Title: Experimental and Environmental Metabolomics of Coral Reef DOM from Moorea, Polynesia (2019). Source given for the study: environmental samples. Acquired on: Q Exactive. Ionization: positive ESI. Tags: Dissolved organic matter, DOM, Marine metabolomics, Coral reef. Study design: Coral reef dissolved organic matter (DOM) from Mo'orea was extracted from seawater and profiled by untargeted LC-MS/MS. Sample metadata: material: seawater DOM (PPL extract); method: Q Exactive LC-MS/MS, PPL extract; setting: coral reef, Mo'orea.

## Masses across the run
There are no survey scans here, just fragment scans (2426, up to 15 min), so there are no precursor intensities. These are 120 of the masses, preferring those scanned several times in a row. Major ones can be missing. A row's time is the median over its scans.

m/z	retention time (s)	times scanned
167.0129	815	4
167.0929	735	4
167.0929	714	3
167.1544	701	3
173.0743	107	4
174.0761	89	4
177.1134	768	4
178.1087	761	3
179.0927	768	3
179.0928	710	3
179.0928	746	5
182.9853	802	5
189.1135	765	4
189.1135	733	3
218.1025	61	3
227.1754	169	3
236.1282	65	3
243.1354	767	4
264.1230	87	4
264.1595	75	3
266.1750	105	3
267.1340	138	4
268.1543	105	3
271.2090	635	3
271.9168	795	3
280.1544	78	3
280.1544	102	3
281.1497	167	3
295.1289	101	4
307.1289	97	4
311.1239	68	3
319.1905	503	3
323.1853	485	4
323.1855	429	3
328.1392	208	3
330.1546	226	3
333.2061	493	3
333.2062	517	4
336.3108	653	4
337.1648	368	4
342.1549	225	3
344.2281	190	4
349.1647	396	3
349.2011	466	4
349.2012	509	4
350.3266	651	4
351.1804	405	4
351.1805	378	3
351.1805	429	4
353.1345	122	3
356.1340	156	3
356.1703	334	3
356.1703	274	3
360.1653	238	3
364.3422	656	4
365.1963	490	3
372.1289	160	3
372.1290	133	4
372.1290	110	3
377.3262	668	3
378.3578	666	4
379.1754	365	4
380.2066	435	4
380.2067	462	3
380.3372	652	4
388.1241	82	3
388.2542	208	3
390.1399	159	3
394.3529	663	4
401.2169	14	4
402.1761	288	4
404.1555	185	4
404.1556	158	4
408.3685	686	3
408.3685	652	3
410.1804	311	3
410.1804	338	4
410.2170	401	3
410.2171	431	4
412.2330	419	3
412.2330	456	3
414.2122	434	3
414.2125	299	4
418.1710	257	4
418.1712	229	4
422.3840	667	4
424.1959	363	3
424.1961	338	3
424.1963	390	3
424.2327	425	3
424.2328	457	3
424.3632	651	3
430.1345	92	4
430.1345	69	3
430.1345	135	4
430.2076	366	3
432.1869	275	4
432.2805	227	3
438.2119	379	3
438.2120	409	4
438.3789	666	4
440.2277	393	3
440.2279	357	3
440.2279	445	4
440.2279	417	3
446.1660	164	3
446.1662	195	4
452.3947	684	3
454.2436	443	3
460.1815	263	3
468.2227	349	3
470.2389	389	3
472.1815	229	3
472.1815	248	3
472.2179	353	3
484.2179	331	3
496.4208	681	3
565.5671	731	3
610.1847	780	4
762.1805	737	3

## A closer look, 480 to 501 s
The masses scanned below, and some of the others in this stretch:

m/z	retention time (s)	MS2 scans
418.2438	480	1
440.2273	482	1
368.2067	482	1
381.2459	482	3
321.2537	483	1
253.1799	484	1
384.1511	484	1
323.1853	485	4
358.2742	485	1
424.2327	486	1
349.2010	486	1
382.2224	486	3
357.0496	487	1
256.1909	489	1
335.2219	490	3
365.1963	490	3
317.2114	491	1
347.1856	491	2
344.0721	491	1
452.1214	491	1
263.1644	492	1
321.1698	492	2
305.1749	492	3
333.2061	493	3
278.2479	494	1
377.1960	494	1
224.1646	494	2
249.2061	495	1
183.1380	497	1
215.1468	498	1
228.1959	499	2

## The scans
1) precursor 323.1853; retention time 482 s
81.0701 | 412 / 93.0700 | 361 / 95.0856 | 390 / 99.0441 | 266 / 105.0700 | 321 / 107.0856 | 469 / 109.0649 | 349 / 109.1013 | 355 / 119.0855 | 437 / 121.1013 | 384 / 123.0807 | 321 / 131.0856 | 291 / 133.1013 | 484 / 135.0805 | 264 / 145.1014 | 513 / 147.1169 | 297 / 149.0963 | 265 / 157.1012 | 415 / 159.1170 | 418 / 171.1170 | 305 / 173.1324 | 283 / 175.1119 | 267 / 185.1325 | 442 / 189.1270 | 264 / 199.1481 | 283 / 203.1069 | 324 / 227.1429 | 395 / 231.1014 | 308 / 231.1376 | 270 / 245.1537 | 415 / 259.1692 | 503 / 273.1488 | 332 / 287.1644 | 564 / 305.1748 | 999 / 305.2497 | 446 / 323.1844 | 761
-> Composition C18H27O5+; not identified further. (p = 1.00).
Peaks:
  323.1844 = C18H27O5+ (precursor)
  305.1748 = C18H25O4+ loss of H2O
  287.1644 = C18H23O3+ loss of 2 H2O
  273.1488 = C17H21O3+
  259.1692 = C17H23O2+ loss of CH2O2 + H2O
  245.1537 = C16H21O2+ loss of C2H6O3
  231.1376 = C15H19O2+ loss of C3H8O3
  227.1429 = C16H19O+
  203.1069 = C13H15O2+ loss of C5H12O3
  199.1481 = C15H19+ loss of C3H8O5
  189.1270 = C13H17O+ loss of C5H10O4
  185.1325 = C14H17+ loss of C4H10O5
  175.1119 = C12H15O+ loss of C6H12O4
  173.1324 = C13H17+ loss of C5H10O5
  171.1170 = C13H15+ loss of C5H12O5
  159.1170 = C12H15+ loss of C6H12O5
  157.1012 = C12H13+ loss of C6H14O5
  149.0963 = C10H13O+ loss of C8H14O4
  147.1169 = C11H15+ loss of C7H12O5
  145.1014 = C11H13+ loss of C7H14O5
  135.0805 = C9H11O+ loss of C9H16O4
  133.1013 = C10H13+ loss of C8H14O5
  131.0856 = C10H11+ loss of C8H16O5
  123.0807 = C8H11O+
  121.1013 = C9H13+
  119.0855 = C9H11+
  109.1013 = C8H13+
  109.0649 = C7H9O+
  107.0856 = C8H11+
  105.0700 = C8H9+
  99.0441 = C5H7O2+
  95.0856 = C7H11+
  93.0700 = C7H9+
  81.0701 = C6H9+

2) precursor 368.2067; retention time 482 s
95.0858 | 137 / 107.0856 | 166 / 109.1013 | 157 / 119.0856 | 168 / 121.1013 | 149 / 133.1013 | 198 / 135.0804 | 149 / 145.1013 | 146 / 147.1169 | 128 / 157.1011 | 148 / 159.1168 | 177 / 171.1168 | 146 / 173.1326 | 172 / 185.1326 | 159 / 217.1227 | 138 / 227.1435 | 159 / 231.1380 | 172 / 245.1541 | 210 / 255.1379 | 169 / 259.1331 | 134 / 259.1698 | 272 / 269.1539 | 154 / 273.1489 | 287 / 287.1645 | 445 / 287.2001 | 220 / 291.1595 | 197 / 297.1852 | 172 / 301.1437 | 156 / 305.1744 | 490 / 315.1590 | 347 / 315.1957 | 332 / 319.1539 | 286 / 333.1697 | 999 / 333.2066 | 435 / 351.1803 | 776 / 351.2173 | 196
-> Ion C19H30NO6+, likely [M+NH4]+ of C19H26O6; structure open. (p = 0.96).
Peaks:
  351.1803 = C19H27O6+ loss of NH3
  333.1697 = C19H25O5+ loss of H2O + NH3
  319.1539 = C18H23O5+
  315.1590 = C19H23O4+ loss of 2 H2O + NH3
  305.1744 = C18H25O4+ loss of CH5NO2
  301.1437 = C18H21O4+
  291.1595 = C17H23O4+ loss of C2H7NO2
  287.1645 = C18H23O3+
  273.1489 = C17H21O3+
  269.1539 = C18H21O2+
  259.1698 = C17H23O2+ loss of C2H7NO4
  259.1331 = C16H19O3+
  255.1379 = C17H19O2+
  245.1541 = C16H21O2+ loss of C3H9NO4
  231.1380 = C15H19O2+ loss of C4H11NO4
  227.1435 = C16H19O+
  217.1227 = C14H17O2+ loss of C5H13NO4
  185.1326 = C14H17+ loss of C5H13NO6
  173.1326 = C13H17+ loss of C6H13NO6
  171.1168 = C13H15+ loss of C6H15NO6
  159.1168 = C12H15+
  157.1011 = C12H13+
  147.1169 = C11H15+
  145.1013 = C11H13+
  135.0804 = C9H11O+
  133.1013 = C10H13+
  121.1013 = C9H13+
  119.0856 = C9H11+
  109.1013 = C8H13+
  107.0856 = C8H11+
  95.0858 = C7H11+

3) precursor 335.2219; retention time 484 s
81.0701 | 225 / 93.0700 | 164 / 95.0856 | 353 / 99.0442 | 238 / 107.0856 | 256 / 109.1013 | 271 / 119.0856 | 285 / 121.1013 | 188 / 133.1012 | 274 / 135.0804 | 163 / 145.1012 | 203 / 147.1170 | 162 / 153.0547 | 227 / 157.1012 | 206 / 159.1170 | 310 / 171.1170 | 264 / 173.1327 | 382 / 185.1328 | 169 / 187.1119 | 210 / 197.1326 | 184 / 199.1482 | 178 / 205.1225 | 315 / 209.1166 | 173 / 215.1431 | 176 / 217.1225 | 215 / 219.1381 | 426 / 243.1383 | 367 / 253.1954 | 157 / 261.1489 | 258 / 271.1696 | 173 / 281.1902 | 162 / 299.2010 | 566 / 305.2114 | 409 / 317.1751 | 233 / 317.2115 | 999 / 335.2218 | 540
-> Composition C20H31O4+; not identified further. (p = 1.00).
Peaks:
  335.2218 = C20H31O4+ (precursor)
  317.2115 = C20H29O3+ loss of H2O
  305.2114 = C19H29O3+ loss of CH2O
  299.2010 = C20H27O2+ loss of 2 H2O
  281.1902 = C20H25O+ loss of 3 H2O
  271.1696 = C18H23O2+
  261.1489 = C16H21O3+ loss of C4H10O
  253.1954 = C19H25+
  219.1381 = C14H19O2+ loss of C6H12O2
  217.1225 = C14H17O2+ loss of C6H14O2
  215.1431 = C15H19O+ loss of C5H12O3
  209.1166 = C12H17O3+ loss of C8H14O
  205.1225 = C13H17O2+ loss of C7H14O2
  199.1482 = C15H19+ loss of C5H12O4
  187.1119 = C13H15O+ loss of C7H16O3
  185.1328 = C14H17+ loss of C6H14O4
  173.1327 = C13H17+ loss of C7H14O4
  171.1170 = C13H15+ loss of C7H16O4
  159.1170 = C12H15+ loss of C8H16O4
  157.1012 = C12H13+ loss of C8H18O4
  153.0547 = C8H9O3+ loss of C12H22O
  147.1170 = C11H15+ loss of C9H16O4
  145.1012 = C11H13+ loss of C9H18O4
  135.0804 = C9H11O+
  133.1012 = C10H13+
  121.1013 = C9H13+
  119.0856 = C9H11+
  109.1013 = C8H13+
  107.0856 = C8H11+
  99.0442 = C5H7O2+
  95.0856 = C7H11+
  93.0700 = C7H9+
  81.0701 = C6H9+

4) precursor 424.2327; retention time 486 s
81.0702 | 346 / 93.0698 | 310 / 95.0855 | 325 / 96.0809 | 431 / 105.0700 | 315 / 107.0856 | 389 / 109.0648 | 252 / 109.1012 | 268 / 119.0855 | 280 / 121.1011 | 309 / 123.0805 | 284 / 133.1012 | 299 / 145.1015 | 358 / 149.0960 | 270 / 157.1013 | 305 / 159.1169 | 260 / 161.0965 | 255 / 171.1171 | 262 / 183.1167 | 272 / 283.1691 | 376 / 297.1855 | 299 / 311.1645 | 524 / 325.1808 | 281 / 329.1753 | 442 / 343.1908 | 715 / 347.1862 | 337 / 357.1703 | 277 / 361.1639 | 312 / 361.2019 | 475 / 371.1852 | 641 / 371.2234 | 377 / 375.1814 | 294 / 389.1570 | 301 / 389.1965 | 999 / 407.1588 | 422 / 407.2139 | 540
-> Composition C22H34NO7+; not identified further. (p = 1.00).
Peaks:
  389.1965 = C22H29O6+ loss of H2O + NH3
  375.1814 = C21H27O6+
  371.1852 = C22H27O5+ loss of 2 H2O + NH3
  361.2019 = C21H29O5+ loss of CH5NO2
  361.1639 = C20H25O6+
  357.1703 = C21H25O5+
  347.1862 = C20H27O5+ loss of C2H7NO2
  343.1908 = C21H27O4+
  329.1753 = C20H25O4+
  325.1808 = C21H25O3+
  311.1645 = C20H23O3+
  297.1855 = C20H25O2+
  283.1691 = C19H23O2+
  183.1167 = C14H15+
  171.1171 = C13H15+
  161.0965 = C11H13O+
  159.1169 = C12H15+
  157.1013 = C12H13+
  149.0960 = C10H13O+
  145.1015 = C11H13+
  133.1012 = C10H13+
  123.0805 = C8H11O+
  121.1011 = C9H13+
  119.0855 = C9H11+
  109.1012 = C8H13+
  109.0648 = C7H9O+
  107.0856 = C8H11+
  105.0700 = C8H9+
  95.0855 = C7H11+
  93.0698 = C7H9+
  81.0702 = C6H9+

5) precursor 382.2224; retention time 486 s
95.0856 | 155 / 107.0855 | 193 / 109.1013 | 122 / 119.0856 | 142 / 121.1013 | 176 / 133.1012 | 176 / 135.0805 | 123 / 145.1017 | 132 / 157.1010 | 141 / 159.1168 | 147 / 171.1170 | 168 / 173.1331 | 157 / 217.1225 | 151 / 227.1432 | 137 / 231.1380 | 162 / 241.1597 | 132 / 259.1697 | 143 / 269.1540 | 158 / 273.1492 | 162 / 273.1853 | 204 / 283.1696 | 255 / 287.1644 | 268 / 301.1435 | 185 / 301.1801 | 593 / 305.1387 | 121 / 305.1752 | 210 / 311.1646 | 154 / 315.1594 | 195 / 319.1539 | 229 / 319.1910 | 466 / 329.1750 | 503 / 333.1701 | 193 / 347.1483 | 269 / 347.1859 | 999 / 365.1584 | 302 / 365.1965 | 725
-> Ion C20H32NO6+, likely [M+NH4]+ of C20H28O6; structure open. (p = 0.98).
Peaks:
  365.1965 = C20H29O6+ loss of NH3
  347.1859 = C20H27O5+ loss of H2O + NH3
  333.1701 = C19H25O5+
  329.1750 = C20H25O4+ loss of 2 H2O + NH3
  319.1910 = C19H27O4+ loss of CH5NO2
  319.1539 = C18H23O5+
  315.1594 = C19H23O4+
  311.1646 = C20H23O3+
  305.1752 = C18H25O4+ loss of C2H7NO2
  305.1387 = C17H21O5+
  301.1801 = C19H25O3+
  301.1435 = C18H21O4+
  287.1644 = C18H23O3+
  283.1696 = C19H23O2+
  273.1853 = C18H25O2+ loss of C2H7NO4
  273.1492 = C17H21O3+
  269.1540 = C18H21O2+
  259.1697 = C17H23O2+ loss of C3H9NO4
  241.1597 = C17H21O+
  231.1380 = C15H19O2+ loss of C5H13NO4
  217.1225 = C14H17O2+ loss of C6H15NO4
  173.1331 = C13H17+
  171.1170 = C13H15+
  159.1168 = C12H15+
  157.1010 = C12H13+
  145.1017 = C11H13+
  135.0805 = C9H11O+
  133.1012 = C10H13+
  121.1013 = C9H13+
  119.0856 = C9H11+
  109.1013 = C8H13+
  107.0855 = C8H11+
  95.0856 = C7H11+

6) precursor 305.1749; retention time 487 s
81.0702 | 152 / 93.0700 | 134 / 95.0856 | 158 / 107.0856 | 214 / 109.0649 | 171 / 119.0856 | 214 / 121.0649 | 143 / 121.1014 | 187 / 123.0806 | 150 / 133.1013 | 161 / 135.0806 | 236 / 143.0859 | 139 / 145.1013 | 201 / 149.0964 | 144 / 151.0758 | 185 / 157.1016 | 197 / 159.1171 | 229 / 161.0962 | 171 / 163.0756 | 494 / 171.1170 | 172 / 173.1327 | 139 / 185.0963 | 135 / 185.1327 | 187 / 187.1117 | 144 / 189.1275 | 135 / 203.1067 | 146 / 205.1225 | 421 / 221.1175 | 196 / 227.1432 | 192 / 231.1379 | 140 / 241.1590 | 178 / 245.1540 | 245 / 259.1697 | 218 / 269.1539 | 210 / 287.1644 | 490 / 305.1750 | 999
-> Composition C18H25O4+; not identified further. (p = 1.00).
Peaks:
  305.1750 = C18H25O4+ (precursor)
  287.1644 = C18H23O3+ loss of H2O
  269.1539 = C18H21O2+ loss of 2 H2O
  259.1697 = C17H23O2+ loss of CH2O2
  245.1540 = C16H21O2+ loss of C2H4O2
  241.1590 = C17H21O+ loss of CH2O2 + H2O
  231.1379 = C15H19O2+ loss of C3H6O2
  227.1432 = C16H19O+ loss of C2H6O3
  221.1175 = C13H17O3+ loss of C5H8O
  205.1225 = C13H17O2+ loss of C5H8O2
  203.1067 = C13H15O2+ loss of C5H10O2
  189.1275 = C13H17O+ loss of C5H8O3
  187.1117 = C13H15O+ loss of C5H10O3
  185.1327 = C14H17+ loss of C4H8O4
  185.0963 = C13H13O+ loss of C5H12O3
  173.1327 = C13H17+ loss of C5H8O4
  171.1170 = C13H15+ loss of C5H10O4
  163.0756 = C10H11O2+ loss of C8H14O2
  161.0962 = C11H13O+ loss of C7H12O3
  159.1171 = C12H15+ loss of C6H10O4
  157.1016 = C12H13+ loss of C6H12O4
  151.0758 = C9H11O2+ loss of C9H14O2
  149.0964 = C10H13O+ loss of C8H12O3
  145.1013 = C11H13+ loss of C7H12O4
  143.0859 = C11H11+ loss of C7H14O4
  135.0806 = C9H11O+ loss of C9H14O3
  133.1013 = C10H13+ loss of C8H12O4
  123.0806 = C8H11O+ loss of C10H14O3
  121.1014 = C9H13+ loss of C9H12O4
  121.0649 = C8H9O+ loss of C10H16O3
  119.0856 = C9H11+ loss of C9H14O4
  109.0649 = C7H9O+ loss of C11H16O3
  107.0856 = C8H11+ loss of C10H14O4
  95.0856 = C7H11+
  93.0700 = C7H9+
  81.0702 = C6H9+

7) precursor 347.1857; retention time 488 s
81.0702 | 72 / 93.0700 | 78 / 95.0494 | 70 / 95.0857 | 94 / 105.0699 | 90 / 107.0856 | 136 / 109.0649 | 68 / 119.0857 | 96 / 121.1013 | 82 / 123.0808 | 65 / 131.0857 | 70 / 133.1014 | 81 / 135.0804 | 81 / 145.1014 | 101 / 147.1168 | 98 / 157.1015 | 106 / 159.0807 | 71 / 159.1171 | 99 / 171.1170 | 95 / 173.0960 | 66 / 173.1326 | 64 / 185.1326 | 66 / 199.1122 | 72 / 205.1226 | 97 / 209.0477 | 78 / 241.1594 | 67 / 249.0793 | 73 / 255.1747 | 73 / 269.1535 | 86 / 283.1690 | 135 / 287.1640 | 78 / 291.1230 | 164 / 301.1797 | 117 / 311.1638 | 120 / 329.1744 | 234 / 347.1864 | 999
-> Composition C20H27O5+; not identified further. (p = 1.00).
Peaks:
  347.1864 = C20H27O5+ (precursor)
  329.1744 = C20H25O4+ loss of H2O
  311.1638 = C20H23O3+ loss of 2 H2O
  301.1797 = C19H25O3+ loss of CH2O2
  291.1230 = C16H19O5+ loss of C4H8
  287.1640 = C18H23O3+ loss of C2H4O2
  283.1690 = C19H23O2+ loss of CH2O2 + H2O
  269.1535 = C18H21O2+ loss of C2H6O3
  255.1747 = C18H23O+ loss of C2H4O4
  241.1594 = C17H21O+ loss of C3H6O4
  205.1226 = C13H17O2+ loss of C7H10O3
  199.1122 = C14H15O+ loss of C6H12O4
  185.1326 = C14H17+ loss of C6H10O5
  173.1326 = C13H17+ loss of C7H10O5
  173.0960 = C12H13O+ loss of C8H14O4
  171.1170 = C13H15+ loss of C7H12O5
  159.1171 = C12H15+ loss of C8H12O5
  159.0807 = C11H11O+ loss of C9H16O4
  157.1015 = C12H13+ loss of C8H14O5
  147.1168 = C11H15+
  145.1014 = C11H13+
  135.0804 = C9H11O+
  133.1014 = C10H13+
  131.0857 = C10H11+
  123.0808 = C8H11O+
  121.1013 = C9H13+
  119.0857 = C9H11+
  109.0649 = C7H9O+
  107.0856 = C8H11+
  105.0699 = C8H9+
  95.0857 = C7H11+
  95.0494 = C6H7O+
  93.0700 = C7H9+
  81.0702 = C6H9+

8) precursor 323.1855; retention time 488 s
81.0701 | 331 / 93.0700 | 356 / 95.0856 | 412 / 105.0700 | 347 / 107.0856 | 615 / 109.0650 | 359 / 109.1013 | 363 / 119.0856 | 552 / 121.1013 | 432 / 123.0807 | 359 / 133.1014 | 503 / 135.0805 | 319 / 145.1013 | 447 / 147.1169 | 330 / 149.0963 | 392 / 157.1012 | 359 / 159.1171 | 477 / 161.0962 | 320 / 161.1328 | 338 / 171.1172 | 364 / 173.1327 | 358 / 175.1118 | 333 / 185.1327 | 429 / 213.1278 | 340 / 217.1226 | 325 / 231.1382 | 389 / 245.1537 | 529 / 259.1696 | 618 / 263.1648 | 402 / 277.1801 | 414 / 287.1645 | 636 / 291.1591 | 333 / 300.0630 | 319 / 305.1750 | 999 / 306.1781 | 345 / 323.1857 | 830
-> Composition C18H27O5+; not identified further. (p = 1.00).
Peaks:
  323.1857 = C18H27O5+ (precursor)
  305.1750 = C18H25O4+ loss of H2O
  291.1591 = C17H23O4+ loss of CH4O
  287.1645 = C18H23O3+ loss of 2 H2O
  277.1801 = C17H25O3+ loss of CH2O2
  263.1648 = C16H23O3+ loss of C2H4O2
  259.1696 = C17H23O2+ loss of CH2O2 + H2O
  245.1537 = C16H21O2+ loss of C2H6O3
  231.1382 = C15H19O2+ loss of C3H8O3
  217.1226 = C14H17O2+ loss of C4H10O3
  213.1278 = C15H17O+
  185.1327 = C14H17+ loss of C4H10O5
  175.1118 = C12H15O+ loss of C6H12O4
  173.1327 = C13H17+ loss of C5H10O5
  171.1172 = C13H15+ loss of C5H12O5
  161.1328 = C12H17+ loss of C6H10O5
  161.0962 = C11H13O+ loss of C7H14O4
  159.1171 = C12H15+ loss of C6H12O5
  157.1012 = C12H13+ loss of C6H14O5
  149.0963 = C10H13O+ loss of C8H14O4
  147.1169 = C11H15+ loss of C7H12O5
  145.1013 = C11H13+ loss of C7H14O5
  135.0805 = C9H11O+ loss of C9H16O4
  133.1014 = C10H13+ loss of C8H14O5
  123.0807 = C8H11O+
  121.1013 = C9H13+
  119.0856 = C9H11+
  109.1013 = C8H13+
  109.0650 = C7H9O+
  107.0856 = C8H11+
  105.0700 = C8H9+
  95.0856 = C7H11+
  93.0700 = C7H9+
  81.0701 = C6H9+

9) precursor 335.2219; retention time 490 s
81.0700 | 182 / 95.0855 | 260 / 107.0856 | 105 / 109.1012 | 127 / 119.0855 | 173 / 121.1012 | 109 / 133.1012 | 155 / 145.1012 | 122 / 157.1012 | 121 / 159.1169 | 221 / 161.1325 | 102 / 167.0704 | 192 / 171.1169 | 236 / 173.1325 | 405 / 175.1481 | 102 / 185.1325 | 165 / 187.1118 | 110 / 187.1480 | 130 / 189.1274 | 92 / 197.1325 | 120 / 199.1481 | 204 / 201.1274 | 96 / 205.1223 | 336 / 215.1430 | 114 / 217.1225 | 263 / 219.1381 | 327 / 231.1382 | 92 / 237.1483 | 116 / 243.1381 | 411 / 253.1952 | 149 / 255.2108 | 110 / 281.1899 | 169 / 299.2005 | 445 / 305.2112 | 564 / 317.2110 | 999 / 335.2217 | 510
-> Ion C20H31O4+, likely [M+H]+ of C20H30O4; structure open. (p = 0.83).
Peaks:
  335.2217 = C20H31O4+ (precursor)
  317.2110 = C20H29O3+ loss of H2O
  305.2112 = C19H29O3+ loss of CH2O
  299.2005 = C20H27O2+ loss of 2 H2O
  281.1899 = C20H25O+ loss of 3 H2O
  255.2108 = C19H27+ loss of CH4O4
  253.1952 = C19H25+
  237.1483 = C14H21O3+ loss of C6H10O
  231.1382 = C15H19O2+ loss of C5H12O2
  219.1381 = C14H19O2+ loss of C6H12O2
  217.1225 = C14H17O2+ loss of C6H14O2
  215.1430 = C15H19O+ loss of C5H12O3
  205.1223 = C13H17O2+ loss of C7H14O2
  201.1274 = C14H17O+ loss of C6H14O3
  199.1481 = C15H19+ loss of C5H12O4
  189.1274 = C13H17O+ loss of C7H14O3
  187.1480 = C14H19+ loss of C6H12O4
  187.1118 = C13H15O+ loss of C7H16O3
  185.1325 = C14H17+ loss of C6H14O4
  175.1481 = C13H19+ loss of C7H12O4
  173.1325 = C13H17+ loss of C7H14O4
  171.1169 = C13H15+ loss of C7H16O4
  167.0704 = C9H11O3+ loss of C11H20O
  161.1325 = C12H17+ loss of C8H14O4
  159.1169 = C12H15+ loss of C8H16O4
  157.1012 = C12H13+ loss of C8H18O4
  145.1012 = C11H13+ loss of C9H18O4
  133.1012 = C10H13+
  121.1012 = C9H13+
  119.0855 = C9H11+
  109.1012 = C8H13+
  107.0856 = C8H11+
  95.0855 = C7H11+
  81.0700 = C6H9+

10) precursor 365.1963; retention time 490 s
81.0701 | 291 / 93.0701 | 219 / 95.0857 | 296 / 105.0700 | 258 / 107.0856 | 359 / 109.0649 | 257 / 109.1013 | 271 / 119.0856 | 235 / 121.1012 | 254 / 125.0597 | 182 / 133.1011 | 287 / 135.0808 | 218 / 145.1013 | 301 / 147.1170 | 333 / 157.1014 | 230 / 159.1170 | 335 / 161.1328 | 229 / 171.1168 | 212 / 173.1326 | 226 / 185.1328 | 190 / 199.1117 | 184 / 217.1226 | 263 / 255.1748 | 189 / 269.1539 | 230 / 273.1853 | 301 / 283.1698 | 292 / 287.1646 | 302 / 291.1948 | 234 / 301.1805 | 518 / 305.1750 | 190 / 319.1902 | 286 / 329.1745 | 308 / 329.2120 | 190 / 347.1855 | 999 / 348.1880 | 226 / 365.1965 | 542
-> Composition C20H29O6+; not identified further. (p = 1.00).
Peaks:
  365.1965 = C20H29O6+ (precursor)
  347.1855 = C20H27O5+ loss of H2O
  329.1745 = C20H25O4+ loss of 2 H2O
  319.1902 = C19H27O4+ loss of CH2O2
  305.1750 = C18H25O4+ loss of C2H4O2
  301.1805 = C19H25O3+ loss of CH2O2 + H2O
  291.1948 = C18H27O3+ loss of C2H2O3
  287.1646 = C18H23O3+ loss of C2H6O3
  283.1698 = C19H23O2+
  273.1853 = C18H25O2+ loss of C2H4O4
  269.1539 = C18H21O2+
  255.1748 = C18H23O+ loss of C2H6O5
  217.1226 = C14H17O2+ loss of C6H12O4
  199.1117 = C14H15O+ loss of C6H14O5
  185.1328 = C14H17+ loss of C6H12O6
  173.1326 = C13H17+ loss of C7H12O6
  171.1168 = C13H15+ loss of C7H14O6
  161.1328 = C12H17+
  159.1170 = C12H15+
  157.1014 = C12H13+
  147.1170 = C11H15+
  145.1013 = C11H13+
  135.0808 = C9H11O+
  133.1011 = C10H13+
  125.0597 = C7H9O2+
  121.1012 = C9H13+
  119.0856 = C9H11+
  109.1013 = C8H13+
  109.0649 = C7H9O+
  107.0856 = C8H11+
  105.0700 = C8H9+
  95.0857 = C7H11+
  93.0701 = C7H9+
  81.0701 = C6H9+

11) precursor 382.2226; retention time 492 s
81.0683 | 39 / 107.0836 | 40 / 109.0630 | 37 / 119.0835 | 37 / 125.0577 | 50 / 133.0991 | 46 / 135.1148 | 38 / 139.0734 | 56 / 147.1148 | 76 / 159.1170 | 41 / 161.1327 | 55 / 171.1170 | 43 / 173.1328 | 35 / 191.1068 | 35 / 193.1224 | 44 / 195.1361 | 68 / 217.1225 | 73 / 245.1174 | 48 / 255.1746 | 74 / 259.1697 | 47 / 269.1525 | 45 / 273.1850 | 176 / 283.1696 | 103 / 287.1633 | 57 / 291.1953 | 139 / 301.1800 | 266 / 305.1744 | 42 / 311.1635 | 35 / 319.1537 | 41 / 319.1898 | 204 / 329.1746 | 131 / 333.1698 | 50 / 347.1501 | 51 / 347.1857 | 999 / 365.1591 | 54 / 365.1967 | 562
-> Ion C20H32NO6+, likely [M+NH4]+ of C20H28O6; structure open. (p = 1.00).
Peaks:
  365.1967 = C20H29O6+ loss of NH3
  347.1857 = C20H27O5+ loss of H2O + NH3
  333.1698 = C19H25O5+
  329.1746 = C20H25O4+ loss of 2 H2O + NH3
  319.1898 = C19H27O4+ loss of CH5NO2
  319.1537 = C18H23O5+
  305.1744 = C18H25O4+ loss of C2H7NO2
  301.1800 = C19H25O3+
  291.1953 = C18H27O3+ loss of C2H5NO3
  287.1633 = C18H23O3+
  283.1696 = C19H23O2+
  273.1850 = C18H25O2+ loss of C2H7NO4
  259.1697 = C17H23O2+ loss of C3H9NO4
  255.1746 = C18H23O+
  217.1225 = C14H17O2+ loss of C6H15NO4
  193.1224 = C12H17O2+ loss of C8H15NO4
  171.1170 = C13H15+
  161.1327 = C12H17+
  159.1170 = C12H15+

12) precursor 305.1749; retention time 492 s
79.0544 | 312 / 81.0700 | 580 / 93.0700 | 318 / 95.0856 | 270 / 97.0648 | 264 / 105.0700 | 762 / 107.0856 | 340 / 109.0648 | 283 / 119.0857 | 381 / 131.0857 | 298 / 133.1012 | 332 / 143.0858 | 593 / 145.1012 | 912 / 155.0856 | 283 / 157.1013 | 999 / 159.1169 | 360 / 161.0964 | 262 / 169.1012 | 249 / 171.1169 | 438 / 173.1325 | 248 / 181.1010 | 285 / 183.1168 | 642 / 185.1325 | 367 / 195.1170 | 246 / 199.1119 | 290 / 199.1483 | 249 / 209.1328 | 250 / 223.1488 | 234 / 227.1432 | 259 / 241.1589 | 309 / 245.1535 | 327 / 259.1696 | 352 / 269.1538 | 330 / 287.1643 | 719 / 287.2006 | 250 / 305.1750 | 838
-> Composition C18H25O4+; not identified further. (p = 1.00).
Peaks:
  305.1750 = C18H25O4+ (precursor)
  287.1643 = C18H23O3+ loss of H2O
  269.1538 = C18H21O2+ loss of 2 H2O
  259.1696 = C17H23O2+ loss of CH2O2
  245.1535 = C16H21O2+ loss of C2H4O2
  241.1589 = C17H21O+ loss of CH2O2 + H2O
  227.1432 = C16H19O+ loss of C2H6O3
  223.1488 = C17H19+
  209.1328 = C16H17+
  199.1483 = C15H19+ loss of C3H6O4
  199.1119 = C14H15O+ loss of C4H10O3
  195.1170 = C15H15+
  185.1325 = C14H17+ loss of C4H8O4
  183.1168 = C14H15+ loss of C4H10O4
  173.1325 = C13H17+ loss of C5H8O4
  171.1169 = C13H15+ loss of C5H10O4
  169.1012 = C13H13+ loss of C5H12O4
  161.0964 = C11H13O+ loss of C7H12O3
  159.1169 = C12H15+ loss of C6H10O4
  157.1013 = C12H13+ loss of C6H12O4
  155.0856 = C12H11+ loss of C6H14O4
  145.1012 = C11H13+ loss of C7H12O4
  143.0858 = C11H11+ loss of C7H14O4
  133.1012 = C10H13+ loss of C8H12O4
  131.0857 = C10H11+ loss of C8H14O4
  119.0857 = C9H11+ loss of C9H14O4
  109.0648 = C7H9O+ loss of C11H16O3
  107.0856 = C8H11+ loss of C10H14O4
  105.0700 = C8H9+
  97.0648 = C6H9O+
  95.0856 = C7H11+
  93.0700 = C7H9+
  81.0700 = C6H9+
  79.0544 = C6H7+

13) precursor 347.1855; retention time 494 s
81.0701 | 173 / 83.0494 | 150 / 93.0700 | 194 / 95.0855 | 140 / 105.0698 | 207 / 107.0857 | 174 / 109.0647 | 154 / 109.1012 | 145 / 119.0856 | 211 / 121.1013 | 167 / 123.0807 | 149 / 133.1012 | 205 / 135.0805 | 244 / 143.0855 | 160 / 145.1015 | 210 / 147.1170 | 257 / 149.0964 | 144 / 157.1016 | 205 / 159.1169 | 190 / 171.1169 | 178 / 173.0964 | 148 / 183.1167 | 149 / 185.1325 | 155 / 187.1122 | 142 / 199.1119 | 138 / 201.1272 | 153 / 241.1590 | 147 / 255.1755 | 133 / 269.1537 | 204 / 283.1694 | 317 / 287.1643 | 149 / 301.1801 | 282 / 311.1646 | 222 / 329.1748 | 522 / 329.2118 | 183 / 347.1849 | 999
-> Composition C20H27O5+; not identified further. (p = 1.00).
Peaks:
  347.1849 = C20H27O5+ (precursor)
  329.1748 = C20H25O4+ loss of H2O
  311.1646 = C20H23O3+ loss of 2 H2O
  301.1801 = C19H25O3+ loss of CH2O2
  287.1643 = C18H23O3+ loss of C2H4O2
  283.1694 = C19H23O2+ loss of CH2O2 + H2O
  269.1537 = C18H21O2+ loss of C2H6O3
  255.1755 = C18H23O+ loss of C2H4O4
  241.1590 = C17H21O+ loss of C3H6O4
  201.1272 = C14H17O+ loss of C6H10O4
  199.1119 = C14H15O+ loss of C6H12O4
  187.1122 = C13H15O+ loss of C7H12O4
  185.1325 = C14H17+ loss of C6H10O5
  183.1167 = C14H15+ loss of C6H12O5
  173.0964 = C12H13O+ loss of C8H14O4
  171.1169 = C13H15+ loss of C7H12O5
  159.1169 = C12H15+ loss of C8H12O5
  157.1016 = C12H13+ loss of C8H14O5
  149.0964 = C10H13O+ loss of C10H14O4
  147.1170 = C11H15+
  145.1015 = C11H13+
  143.0855 = C11H11+
  135.0805 = C9H11O+
  133.1012 = C10H13+
  123.0807 = C8H11O+
  121.1013 = C9H13+
  119.0856 = C9H11+
  109.1012 = C8H13+
  109.0647 = C7H9O+
  107.0857 = C8H11+
  105.0698 = C8H9+
  95.0855 = C7H11+
  93.0700 = C7H9+
  83.0494 = C5H7O+
  81.0701 = C6H9+

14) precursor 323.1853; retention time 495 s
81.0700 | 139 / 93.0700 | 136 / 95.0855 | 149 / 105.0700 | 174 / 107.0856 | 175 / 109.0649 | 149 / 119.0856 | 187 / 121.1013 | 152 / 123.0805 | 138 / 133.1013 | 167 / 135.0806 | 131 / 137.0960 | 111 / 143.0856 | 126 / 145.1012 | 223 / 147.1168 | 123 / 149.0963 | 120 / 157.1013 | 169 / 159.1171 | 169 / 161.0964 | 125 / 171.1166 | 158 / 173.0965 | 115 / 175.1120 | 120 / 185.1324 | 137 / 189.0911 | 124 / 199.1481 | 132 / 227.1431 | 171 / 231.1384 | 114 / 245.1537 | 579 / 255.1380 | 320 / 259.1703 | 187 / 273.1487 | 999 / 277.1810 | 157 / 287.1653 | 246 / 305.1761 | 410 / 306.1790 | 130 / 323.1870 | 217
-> Composition C18H27O5+; not identified further. (p = 1.00).
Peaks:
  323.1870 = C18H27O5+ (precursor)
  305.1761 = C18H25O4+ loss of H2O
  287.1653 = C18H23O3+ loss of 2 H2O
  277.1810 = C17H25O3+ loss of CH2O2
  273.1487 = C17H21O3+
  259.1703 = C17H23O2+ loss of CH2O2 + H2O
  255.1380 = C17H19O2+
  245.1537 = C16H21O2+ loss of C2H6O3
  231.1384 = C15H19O2+ loss of C3H8O3
  227.1431 = C16H19O+
  199.1481 = C15H19+ loss of C3H8O5
  189.0911 = C12H13O2+ loss of C6H14O3
  185.1324 = C14H17+ loss of C4H10O5
  175.1120 = C12H15O+ loss of C6H12O4
  173.0965 = C12H13O+ loss of C6H14O4
  171.1166 = C13H15+ loss of C5H12O5
  161.0964 = C11H13O+ loss of C7H14O4
  159.1171 = C12H15+ loss of C6H12O5
  157.1013 = C12H13+ loss of C6H14O5
  149.0963 = C10H13O+ loss of C8H14O4
  147.1168 = C11H15+ loss of C7H12O5
  145.1012 = C11H13+ loss of C7H14O5
  143.0856 = C11H11+ loss of C7H16O5
  137.0960 = C9H13O+ loss of C9H14O4
  135.0806 = C9H11O+ loss of C9H16O4
  133.1013 = C10H13+ loss of C8H14O5
  123.0805 = C8H11O+
  121.1013 = C9H13+
  119.0856 = C9H11+
  109.0649 = C7H9O+
  107.0856 = C8H11+
  105.0700 = C8H9+
  95.0855 = C7H11+
  93.0700 = C7H9+
  81.0700 = C6H9+

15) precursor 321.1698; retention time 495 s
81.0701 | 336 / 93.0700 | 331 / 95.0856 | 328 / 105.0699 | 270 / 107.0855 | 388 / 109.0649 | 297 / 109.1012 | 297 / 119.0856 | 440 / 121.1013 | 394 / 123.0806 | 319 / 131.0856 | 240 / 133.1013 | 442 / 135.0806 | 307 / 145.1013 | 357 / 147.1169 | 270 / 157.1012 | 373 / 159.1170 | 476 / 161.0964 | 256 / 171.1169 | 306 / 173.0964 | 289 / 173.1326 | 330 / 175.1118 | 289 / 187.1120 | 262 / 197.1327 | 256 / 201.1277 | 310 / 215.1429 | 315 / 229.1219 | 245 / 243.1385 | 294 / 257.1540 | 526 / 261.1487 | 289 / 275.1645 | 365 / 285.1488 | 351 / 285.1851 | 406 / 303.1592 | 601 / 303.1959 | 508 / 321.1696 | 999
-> Ion C18H25O5+, likely [M+H]+ of C18H24O5; structure open. (p = 0.91).
Peaks:
  321.1696 = C18H25O5+ (precursor)
  303.1592 = C18H23O4+ loss of H2O
  285.1488 = C18H21O3+ loss of 2 H2O
  275.1645 = C17H23O3+ loss of CH2O2
  261.1487 = C16H21O3+ loss of C2H4O2
  257.1540 = C17H21O2+ loss of CH2O2 + H2O
  243.1385 = C16H19O2+ loss of C2H6O3
  229.1219 = C15H17O2+ loss of C3H8O3
  215.1429 = C15H19O+ loss of C3H6O4
  201.1277 = C14H17O+ loss of C4H8O4
  197.1327 = C15H17+ loss of C3H8O5
  187.1120 = C13H15O+ loss of C5H10O4
  175.1118 = C12H15O+ loss of C6H10O4
  173.1326 = C13H17+ loss of C5H8O5
  173.0964 = C12H13O+ loss of C6H12O4
  171.1169 = C13H15+ loss of C5H10O5
  161.0964 = C11H13O+ loss of C7H12O4
  159.1170 = C12H15+ loss of C6H10O5
  157.1012 = C12H13+ loss of C6H12O5
  147.1169 = C11H15+ loss of C7H10O5
  145.1013 = C11H13+ loss of C7H12O5
  135.0806 = C9H11O+ loss of C9H14O4
  133.1013 = C10H13+ loss of C8H12O5
  131.0856 = C10H11+ loss of C8H14O5
  123.0806 = C8H11O+ loss of C10H14O4
  121.1013 = C9H13+
  119.0856 = C9H11+
  109.1012 = C8H13+
  109.0649 = C7H9O+
  107.0855 = C8H11+
  105.0699 = C8H9+
  95.0856 = C7H11+
  93.0700 = C7H9+
  81.0701 = C6H9+

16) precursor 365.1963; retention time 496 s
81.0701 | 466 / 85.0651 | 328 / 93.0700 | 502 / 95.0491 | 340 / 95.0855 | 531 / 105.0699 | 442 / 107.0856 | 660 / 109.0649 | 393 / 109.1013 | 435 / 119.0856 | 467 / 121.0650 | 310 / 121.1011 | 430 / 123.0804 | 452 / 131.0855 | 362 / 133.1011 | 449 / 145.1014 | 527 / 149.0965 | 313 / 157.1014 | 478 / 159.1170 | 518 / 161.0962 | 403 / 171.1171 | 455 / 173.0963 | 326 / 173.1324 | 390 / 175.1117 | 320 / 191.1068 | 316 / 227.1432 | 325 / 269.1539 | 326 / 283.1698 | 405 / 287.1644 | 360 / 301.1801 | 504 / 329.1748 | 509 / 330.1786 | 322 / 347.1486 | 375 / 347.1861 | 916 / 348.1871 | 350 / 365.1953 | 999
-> Composition C20H29O6+; not identified further. (p = 1.00).
Peaks:
  365.1953 = C20H29O6+ (precursor)
  347.1861 = C20H27O5+ loss of H2O
  329.1748 = C20H25O4+ loss of 2 H2O
  301.1801 = C19H25O3+ loss of CH2O2 + H2O
  287.1644 = C18H23O3+ loss of C2H6O3
  283.1698 = C19H23O2+
  269.1539 = C18H21O2+
  227.1432 = C16H19O+ loss of C4H10O5
  191.1068 = C12H15O2+ loss of C8H14O4
  175.1117 = C12H15O+ loss of C8H14O5
  173.1324 = C13H17+ loss of C7H12O6
  173.0963 = C12H13O+ loss of C8H16O5
  171.1171 = C13H15+ loss of C7H14O6
  161.0962 = C11H13O+
  159.1170 = C12H15+
  157.1014 = C12H13+
  149.0965 = C10H13O+
  145.1014 = C11H13+
  133.1011 = C10H13+
  131.0855 = C10H11+
  123.0804 = C8H11O+
  121.1011 = C9H13+
  121.0650 = C8H9O+
  119.0856 = C9H11+
  109.1013 = C8H13+
  109.0649 = C7H9O+
  107.0856 = C8H11+
  105.0699 = C8H9+
  95.0855 = C7H11+
  95.0491 = C6H7O+
  93.0700 = C7H9+
  85.0651 = C5H9O+
  81.0701 = C6H9+

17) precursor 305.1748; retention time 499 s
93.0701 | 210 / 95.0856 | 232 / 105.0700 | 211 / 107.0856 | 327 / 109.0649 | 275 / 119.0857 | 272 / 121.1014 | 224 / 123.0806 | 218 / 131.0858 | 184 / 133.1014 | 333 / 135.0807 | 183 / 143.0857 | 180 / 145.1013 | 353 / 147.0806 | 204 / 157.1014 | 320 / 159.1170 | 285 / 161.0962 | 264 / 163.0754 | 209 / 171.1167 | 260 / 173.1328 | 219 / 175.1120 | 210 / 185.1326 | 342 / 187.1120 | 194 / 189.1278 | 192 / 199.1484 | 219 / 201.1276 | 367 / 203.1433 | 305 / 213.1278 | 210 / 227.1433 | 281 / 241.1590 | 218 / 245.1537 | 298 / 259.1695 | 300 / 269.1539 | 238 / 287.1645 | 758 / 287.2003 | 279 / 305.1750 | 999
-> Composition C18H25O4+; not identified further. (p = 1.00).
Peaks:
  305.1750 = C18H25O4+ (precursor)
  287.1645 = C18H23O3+ loss of H2O
  269.1539 = C18H21O2+ loss of 2 H2O
  259.1695 = C17H23O2+ loss of CH2O2
  245.1537 = C16H21O2+ loss of C2H4O2
  241.1590 = C17H21O+ loss of CH2O2 + H2O
  227.1433 = C16H19O+ loss of C2H6O3
  213.1278 = C15H17O+ loss of C3H8O3
  203.1433 = C14H19O+ loss of C4H6O3
  201.1276 = C14H17O+ loss of C4H8O3
  199.1484 = C15H19+ loss of C3H6O4
  189.1278 = C13H17O+ loss of C5H8O3
  187.1120 = C13H15O+ loss of C5H10O3
  185.1326 = C14H17+ loss of C4H8O4
  175.1120 = C12H15O+ loss of C6H10O3
  173.1328 = C13H17+ loss of C5H8O4
  171.1167 = C13H15+ loss of C5H10O4
  163.0754 = C10H11O2+ loss of C8H14O2
  161.0962 = C11H13O+ loss of C7H12O3
  159.1170 = C12H15+ loss of C6H10O4
  157.1014 = C12H13+ loss of C6H12O4
  147.0806 = C10H11O+ loss of C8H14O3
  145.1013 = C11H13+ loss of C7H12O4
  143.0857 = C11H11+ loss of C7H14O4
  135.0807 = C9H11O+ loss of C9H14O3
  133.1014 = C10H13+ loss of C8H12O4
  131.0858 = C10H11+ loss of C8H14O4
  123.0806 = C8H11O+ loss of C10H14O3
  121.1014 = C9H13+ loss of C9H12O4
  119.0857 = C9H11+ loss of C9H14O4
  109.0649 = C7H9O+ loss of C11H16O3
  107.0856 = C8H11+ loss of C10H14O4
  105.0700 = C8H9+
  95.0856 = C7H11+
  93.0701 = C7H9+

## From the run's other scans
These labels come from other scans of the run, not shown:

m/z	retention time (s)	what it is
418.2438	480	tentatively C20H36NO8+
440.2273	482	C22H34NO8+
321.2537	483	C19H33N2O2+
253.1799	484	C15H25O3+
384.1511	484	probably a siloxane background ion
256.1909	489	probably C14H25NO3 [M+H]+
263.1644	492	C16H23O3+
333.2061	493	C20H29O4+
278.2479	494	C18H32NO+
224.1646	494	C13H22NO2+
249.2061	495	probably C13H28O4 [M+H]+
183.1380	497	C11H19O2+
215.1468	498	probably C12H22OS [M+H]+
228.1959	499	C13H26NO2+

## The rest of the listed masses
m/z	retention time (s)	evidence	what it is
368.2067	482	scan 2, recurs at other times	probably C19H26O6 [M+NH4]+ (perhaps background, or a peak's tail)
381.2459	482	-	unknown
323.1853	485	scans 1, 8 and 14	C18H27O5+
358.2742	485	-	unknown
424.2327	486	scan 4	C22H34NO7+
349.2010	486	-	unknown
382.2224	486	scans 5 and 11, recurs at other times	probably C20H28O6 [M+NH4]+ (perhaps background, or a peak's tail)
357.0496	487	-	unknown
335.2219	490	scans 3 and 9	probably C20H30O4 [M+H]+
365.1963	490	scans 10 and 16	C20H29O6+
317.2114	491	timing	probably [M+H-H2O]+ of the molecule that gives 335.2219 (C20H30O4)
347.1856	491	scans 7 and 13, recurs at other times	C20H27O5+ (perhaps background, or a peak's tail)
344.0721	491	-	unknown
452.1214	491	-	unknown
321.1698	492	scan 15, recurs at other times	probably C18H24O5 [M+H]+ (perhaps background, or a peak's tail)
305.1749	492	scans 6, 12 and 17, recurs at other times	C18H25O4+ (perhaps background, or a peak's tail)
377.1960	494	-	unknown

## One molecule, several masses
- At 490 s, 2 masses probably come from one molecule, C20H30O4: 335.2219 [M+H]+ and 317.2114 [M+H-H2O]+.